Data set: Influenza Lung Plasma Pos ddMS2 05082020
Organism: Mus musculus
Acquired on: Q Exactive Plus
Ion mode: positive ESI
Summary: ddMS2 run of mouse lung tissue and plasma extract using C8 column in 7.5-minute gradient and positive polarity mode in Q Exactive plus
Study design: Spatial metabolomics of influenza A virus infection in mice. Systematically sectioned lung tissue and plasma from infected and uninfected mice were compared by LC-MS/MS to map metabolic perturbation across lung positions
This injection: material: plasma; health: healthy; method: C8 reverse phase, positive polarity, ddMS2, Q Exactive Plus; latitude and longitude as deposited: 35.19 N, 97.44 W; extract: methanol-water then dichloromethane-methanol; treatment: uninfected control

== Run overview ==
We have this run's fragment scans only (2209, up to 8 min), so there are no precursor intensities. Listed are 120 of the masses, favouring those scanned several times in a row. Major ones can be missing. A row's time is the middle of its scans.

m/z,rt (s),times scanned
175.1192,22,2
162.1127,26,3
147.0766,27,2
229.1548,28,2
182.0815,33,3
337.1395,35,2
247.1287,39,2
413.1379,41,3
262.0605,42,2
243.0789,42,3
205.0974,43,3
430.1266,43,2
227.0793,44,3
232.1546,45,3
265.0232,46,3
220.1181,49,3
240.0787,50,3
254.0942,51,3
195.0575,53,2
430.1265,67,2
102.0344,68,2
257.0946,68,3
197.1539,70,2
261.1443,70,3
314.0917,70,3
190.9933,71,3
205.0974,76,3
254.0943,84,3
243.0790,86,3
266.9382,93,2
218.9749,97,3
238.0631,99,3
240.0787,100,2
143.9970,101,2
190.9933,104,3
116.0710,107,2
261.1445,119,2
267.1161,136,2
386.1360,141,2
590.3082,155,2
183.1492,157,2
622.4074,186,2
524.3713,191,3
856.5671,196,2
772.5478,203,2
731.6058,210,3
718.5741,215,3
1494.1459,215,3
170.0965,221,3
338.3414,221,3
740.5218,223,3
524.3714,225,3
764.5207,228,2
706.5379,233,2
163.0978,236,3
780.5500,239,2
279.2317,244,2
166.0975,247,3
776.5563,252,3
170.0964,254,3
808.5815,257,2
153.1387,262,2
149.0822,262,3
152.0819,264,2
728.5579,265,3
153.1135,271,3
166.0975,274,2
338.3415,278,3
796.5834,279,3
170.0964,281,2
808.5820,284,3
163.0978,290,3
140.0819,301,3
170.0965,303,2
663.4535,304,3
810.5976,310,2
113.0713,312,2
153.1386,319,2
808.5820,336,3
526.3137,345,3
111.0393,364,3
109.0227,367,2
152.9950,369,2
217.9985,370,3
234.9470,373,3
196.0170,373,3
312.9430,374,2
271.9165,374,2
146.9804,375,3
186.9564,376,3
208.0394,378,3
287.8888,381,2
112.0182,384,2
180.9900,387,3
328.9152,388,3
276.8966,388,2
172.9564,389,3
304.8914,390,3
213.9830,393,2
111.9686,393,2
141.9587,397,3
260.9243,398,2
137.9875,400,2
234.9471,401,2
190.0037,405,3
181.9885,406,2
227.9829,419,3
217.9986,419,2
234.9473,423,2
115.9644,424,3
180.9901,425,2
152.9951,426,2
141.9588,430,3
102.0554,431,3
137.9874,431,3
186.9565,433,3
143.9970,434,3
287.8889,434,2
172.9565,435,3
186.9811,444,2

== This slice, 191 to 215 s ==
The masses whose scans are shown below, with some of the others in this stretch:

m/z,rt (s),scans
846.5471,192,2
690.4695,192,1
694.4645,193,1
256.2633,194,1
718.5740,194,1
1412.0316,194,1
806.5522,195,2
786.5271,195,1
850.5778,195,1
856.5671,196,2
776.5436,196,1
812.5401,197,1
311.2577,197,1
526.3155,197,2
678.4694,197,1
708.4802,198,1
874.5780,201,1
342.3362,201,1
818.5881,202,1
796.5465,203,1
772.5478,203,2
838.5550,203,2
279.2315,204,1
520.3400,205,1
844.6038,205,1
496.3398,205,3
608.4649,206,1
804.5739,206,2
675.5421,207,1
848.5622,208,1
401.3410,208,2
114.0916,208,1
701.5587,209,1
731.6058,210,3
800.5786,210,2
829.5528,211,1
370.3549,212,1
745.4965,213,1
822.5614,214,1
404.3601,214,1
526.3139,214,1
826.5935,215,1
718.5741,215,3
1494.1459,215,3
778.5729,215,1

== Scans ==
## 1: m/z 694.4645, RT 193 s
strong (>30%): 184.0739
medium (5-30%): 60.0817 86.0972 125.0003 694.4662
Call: Lipid PC 27:1;O2 (C35H69NO10P, [M]+); chains and positions are not fixed.
Peak formulas, by exact mass: 60.0817 C3H10N+ | 86.0972 C5H12N+ | 125.0003 C2H6O4P+ | 184.0739 C5H15NO4P+ | 694.4662 precursor

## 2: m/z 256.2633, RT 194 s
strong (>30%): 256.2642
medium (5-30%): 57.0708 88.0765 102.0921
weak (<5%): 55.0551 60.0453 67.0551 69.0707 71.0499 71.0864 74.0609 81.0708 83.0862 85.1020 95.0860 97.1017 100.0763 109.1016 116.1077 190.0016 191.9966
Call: [M+H]+, C16H33NO, C(CCCCCC)CCCCCCCCC(N)=O, Palmitamide [level 2] In shorthand, FA 16:0 amide. Chain isomers are possible. Belongs to Lipids and lipid-like molecules / Fatty Acyls.
Peak formulas, by exact mass: 55.0551 C4H7+ | 57.0708 C4H9+ | 67.0551 C5H7+ | 69.0707 C5H9+ | 71.0499 C4H7O+ | 71.0864 C5H11+ | 74.0609 C3H8NO+ | 81.0708 C6H9+ | 83.0862 C6H11+ | 85.1020 C6H13+ | 88.0765 C4H10NO+ | 95.0860 C7H11+ | 97.1017 C7H13+ | 100.0763 C5H10NO+ | 102.0921 C5H12NO+ | 116.1077 C6H14NO+ | 256.2642 precursor

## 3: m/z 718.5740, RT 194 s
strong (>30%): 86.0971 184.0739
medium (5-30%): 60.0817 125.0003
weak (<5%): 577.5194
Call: Level 3: PC O-32:1 | C40H80NO7P | [M+H]+.
Peak formulas, by exact mass: 60.0817 C3H10N+ | 86.0971 C5H12N+ | 125.0003 C2H6O4P+ | 184.0739 C5H15NO4P+

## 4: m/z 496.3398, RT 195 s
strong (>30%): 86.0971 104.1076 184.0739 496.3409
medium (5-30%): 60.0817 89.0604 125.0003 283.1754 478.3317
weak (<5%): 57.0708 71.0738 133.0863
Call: lysophosphatidylcholine; LPC 16:0; C24H50NO7P; [M+H]+.
Peak formulas, by exact mass: 57.0708 C4H9+ | 60.0817 C3H10N+ | 86.0971 C5H12N+ | 104.1076 C5H14NO+ | 125.0003 C2H6O4P+ | 184.0739 C5H15NO4P+ | 478.3317 C24H49NO6P+ loss of H2O | 496.3409 precursor

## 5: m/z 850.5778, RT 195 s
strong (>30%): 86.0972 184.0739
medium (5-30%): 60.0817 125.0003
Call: Best ion formula, uncertain: C44H85NO12P+. This ion alone may not settle the call.
Peak formulas, by exact mass: 60.0817 C3H10N+ | 86.0972 C5H12N+ | 125.0003 C2H6O4P+ | 184.0739 C5H15NO4P+

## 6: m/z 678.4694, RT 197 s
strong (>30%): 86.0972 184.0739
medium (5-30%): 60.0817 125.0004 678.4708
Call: The ion is C35H69NO9P+. Class: Glycerophospholipids.
Peak formulas, by exact mass: 60.0817 C3H10N+ | 86.0972 C5H12N+ | 125.0004 C2H6O4P+ | 184.0739 C5H15NO4P+ | 678.4708 precursor

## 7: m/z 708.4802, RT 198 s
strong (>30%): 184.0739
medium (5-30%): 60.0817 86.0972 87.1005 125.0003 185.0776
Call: The ion is C36H71NO10P+. Class: Glycerophospholipids.
Peak formulas, by exact mass: 60.0817 C3H10N+ | 86.0972 C5H12N+ | 125.0003 C2H6O4P+ | 184.0739 C5H15NO4P+

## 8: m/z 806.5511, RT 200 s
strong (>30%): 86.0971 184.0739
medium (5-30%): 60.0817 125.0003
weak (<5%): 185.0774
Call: The ion is C42H81NO11P+. Class: Glycerophospholipids.
Peak formulas, by exact mass: 60.0817 C3H10N+ | 86.0971 C5H12N+ | 125.0003 C2H6O4P+ | 184.0739 C5H15NO4P+

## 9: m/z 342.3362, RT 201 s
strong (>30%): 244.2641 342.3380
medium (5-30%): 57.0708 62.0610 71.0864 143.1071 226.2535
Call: Ion C21H44NO2+, likely [M+H]+ of C21H43NO2; structure open.
Peak formulas, by exact mass: 57.0708 C4H9+ | 62.0610 C2H8NO+ | 71.0864 C5H11+ | 143.1071 C8H15O2+ | 226.2535 C15H32N+ | 244.2641 C15H34NO+ loss of C6H10O | 342.3380 precursor

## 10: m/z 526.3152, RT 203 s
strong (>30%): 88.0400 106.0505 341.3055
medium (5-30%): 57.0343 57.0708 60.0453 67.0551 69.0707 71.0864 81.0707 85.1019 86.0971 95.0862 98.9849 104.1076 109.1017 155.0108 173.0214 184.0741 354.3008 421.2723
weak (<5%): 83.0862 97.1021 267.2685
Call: Lipid LPS 18:0 (C24H48NO9P, [M+H]+); chains and positions are not fixed.
Peak formulas, by exact mass: 57.0343 C3H5O+ | 57.0708 C4H9+ | 60.0453 C2H6NO+ | 67.0551 C5H7+ | 69.0707 C5H9+ | 71.0864 C5H11+ | 81.0707 C6H9+ | 83.0862 C6H11+ | 85.1019 C6H13+ | 86.0971 C5H12N+ | 88.0400 C3H6NO2+ | 95.0862 C7H11+ | 97.1021 C7H13+ | 98.9849 H4O4P+ | 104.1076 C5H14NO+ | 106.0505 C3H8NO3+ | 109.1017 C8H13+ | 155.0108 C3H8O5P+ | 173.0214 C3H10O6P+ | 184.0741 C5H15NO4P+ | 341.3055 C21H41O3+ | 354.3008 C21H40NO3+ | 421.2723 C21H42O6P+

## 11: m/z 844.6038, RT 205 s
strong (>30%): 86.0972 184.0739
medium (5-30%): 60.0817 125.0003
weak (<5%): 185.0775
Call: Small ions: 86.0972 C5H12N+, 60.0817 C3H10N+.

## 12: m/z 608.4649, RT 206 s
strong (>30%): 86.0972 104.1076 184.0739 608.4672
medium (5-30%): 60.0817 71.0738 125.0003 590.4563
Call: [M+H]+ of LPC 24:0, C32H66NO7P (rule-based lipid annotation).
Peak formulas, by exact mass: 60.0817 C3H10N+ | 86.0972 C5H12N+ | 104.1076 C5H14NO+ | 125.0003 C2H6O4P+ | 184.0739 C5H15NO4P+ | 590.4563 C32H65NO6P+ loss of H2O | 608.4672 precursor

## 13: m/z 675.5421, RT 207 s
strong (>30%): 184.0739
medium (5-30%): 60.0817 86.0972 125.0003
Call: Fragments are those of a sphingomyelin. Mass fits SM 32:1;O2, C37H75N2O6P, as [M+H]+.
Peak formulas, by exact mass: 60.0817 C3H10N+ | 86.0972 C5H12N+ | 125.0003 C2H6O4P+ | 184.0739 C5H15NO4P+

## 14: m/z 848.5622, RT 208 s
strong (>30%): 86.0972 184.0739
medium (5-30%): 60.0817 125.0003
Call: Small ions: 86.0972 C5H12N+, 60.0817 C3H10N+.

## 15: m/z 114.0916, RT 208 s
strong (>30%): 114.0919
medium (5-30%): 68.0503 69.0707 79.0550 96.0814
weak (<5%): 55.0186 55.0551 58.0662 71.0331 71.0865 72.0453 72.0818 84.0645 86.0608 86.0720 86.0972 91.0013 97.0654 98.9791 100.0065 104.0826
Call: The ion is C6H12NO+.
Peak formulas, by exact mass: 55.0186 C3H3O+ loss of C3H9N | 55.0551 C4H7+ loss of C2H5NO | 58.0662 C3H8N+ loss of C3H4O | 68.0503 C4H6N+ loss of C2H6O | 69.0707 C5H9+ loss of CH3NO | 71.0865 C5H11+ loss of HNCO | 72.0453 C3H6NO+ loss of C3H6 | 72.0818 C4H10N+ loss of C2H2O | 79.0550 C6H7+ loss of H2O + NH3 | 86.0608 C4H8NO+ loss of C2H4 | 86.0972 C5H12N+ loss of CO | 96.0814 C6H10N+ loss of H2O | 97.0654 C6H9O+ loss of NH3 | 114.0919 precursor

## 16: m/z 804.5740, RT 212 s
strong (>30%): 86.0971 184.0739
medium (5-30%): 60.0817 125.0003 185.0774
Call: Best ion formula, uncertain: C43H83NO10P+.
Peak formulas, by exact mass: 60.0817 C3H10N+ | 86.0971 C5H12N+ | 125.0003 C2H6O4P+ | 184.0739 C5H15NO4P+

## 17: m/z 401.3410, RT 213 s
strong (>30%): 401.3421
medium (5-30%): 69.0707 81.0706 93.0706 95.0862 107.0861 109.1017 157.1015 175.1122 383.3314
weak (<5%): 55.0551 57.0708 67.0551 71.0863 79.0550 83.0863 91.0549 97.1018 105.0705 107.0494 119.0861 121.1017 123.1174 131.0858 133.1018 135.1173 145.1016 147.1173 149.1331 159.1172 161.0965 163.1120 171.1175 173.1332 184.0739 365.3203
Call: Ion C27H45O2+, likely [M+H]+ of C27H44O2; structure open. Class: Steroids and steroid derivatives.
Peak formulas, by exact mass: 55.0551 C4H7+ | 57.0708 C4H9+ | 67.0551 C5H7+ | 69.0707 C5H9+ | 71.0863 C5H11+ | 79.0550 C6H7+ | 81.0706 C6H9+ | 83.0863 C6H11+ | 91.0549 C7H7+ | 93.0706 C7H9+ | 95.0862 C7H11+ | 97.1018 C7H13+ | 105.0705 C8H9+ | 107.0494 C7H7O+ | 107.0861 C8H11+ | 109.1017 C8H13+ | 119.0861 C9H11+ | 121.1017 C9H13+ | 123.1174 C9H15+ | 131.0858 C10H11+ | 133.1018 C10H13+ | 135.1173 C10H15+ | 145.1016 C11H13+ | 147.1173 C11H15+ | 149.1331 C11H17+ | 157.1015 C12H13+ | 159.1172 C12H15+ | 161.0965 C11H13O+ | 163.1120 C11H15O+ | 171.1175 C13H15+ | 173.1332 C13H17+ | 175.1122 C12H15O+ | 383.3314 C27H43O+ loss of H2O | 401.3421 precursor

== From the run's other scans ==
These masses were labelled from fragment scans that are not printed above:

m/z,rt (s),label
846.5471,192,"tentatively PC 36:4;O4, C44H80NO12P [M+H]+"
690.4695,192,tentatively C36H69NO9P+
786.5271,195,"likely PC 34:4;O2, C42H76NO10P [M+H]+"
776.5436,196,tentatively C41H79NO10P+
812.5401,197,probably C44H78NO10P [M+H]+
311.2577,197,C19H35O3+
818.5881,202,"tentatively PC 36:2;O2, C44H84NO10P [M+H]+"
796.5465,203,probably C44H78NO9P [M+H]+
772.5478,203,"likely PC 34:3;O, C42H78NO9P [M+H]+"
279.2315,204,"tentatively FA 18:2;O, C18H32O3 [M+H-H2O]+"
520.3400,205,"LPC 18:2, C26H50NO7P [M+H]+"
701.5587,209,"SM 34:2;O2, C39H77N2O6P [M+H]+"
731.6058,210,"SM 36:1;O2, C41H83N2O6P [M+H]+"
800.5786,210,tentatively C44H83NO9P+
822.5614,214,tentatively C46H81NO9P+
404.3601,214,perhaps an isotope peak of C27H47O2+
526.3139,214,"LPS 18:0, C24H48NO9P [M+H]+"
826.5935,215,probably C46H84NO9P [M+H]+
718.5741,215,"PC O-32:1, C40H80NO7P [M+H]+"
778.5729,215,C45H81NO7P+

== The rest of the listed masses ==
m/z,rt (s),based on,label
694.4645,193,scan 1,"PC 27:1;O2, C35H69NO10P [M]+"
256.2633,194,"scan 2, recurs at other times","putatively Palmitamide or an isomer, C16H33NO [M+H]+, usually a lab contaminant (perhaps background, or a peak's tail)"
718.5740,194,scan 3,"PC O-32:1, C40H80NO7P [M+H]+"
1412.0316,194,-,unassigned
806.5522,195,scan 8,C42H81NO11P+
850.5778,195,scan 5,tentatively C44H85NO12P+
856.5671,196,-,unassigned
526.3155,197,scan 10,"LPS 18:0, C24H48NO9P [M+H]+"
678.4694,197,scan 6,C35H69NO9P+
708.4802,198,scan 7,C36H71NO10P+
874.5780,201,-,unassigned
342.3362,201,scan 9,probably C21H43NO2 [M+H]+
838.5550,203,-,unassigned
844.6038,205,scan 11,unassigned
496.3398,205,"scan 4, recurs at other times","LPC 16:0, C24H50NO7P [M+H]+ (perhaps background, or a peak's tail)"
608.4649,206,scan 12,"LPC 24:0, C32H66NO7P [M+H]+"
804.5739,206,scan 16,tentatively C43H83NO10P+
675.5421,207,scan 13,"SM 32:1;O2, C37H75N2O6P [M+H]+"
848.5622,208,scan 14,unassigned
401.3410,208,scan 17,probably C27H44O2 [M+H]+
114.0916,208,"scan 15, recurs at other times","C6H12NO+ (perhaps background, or a peak's tail)"
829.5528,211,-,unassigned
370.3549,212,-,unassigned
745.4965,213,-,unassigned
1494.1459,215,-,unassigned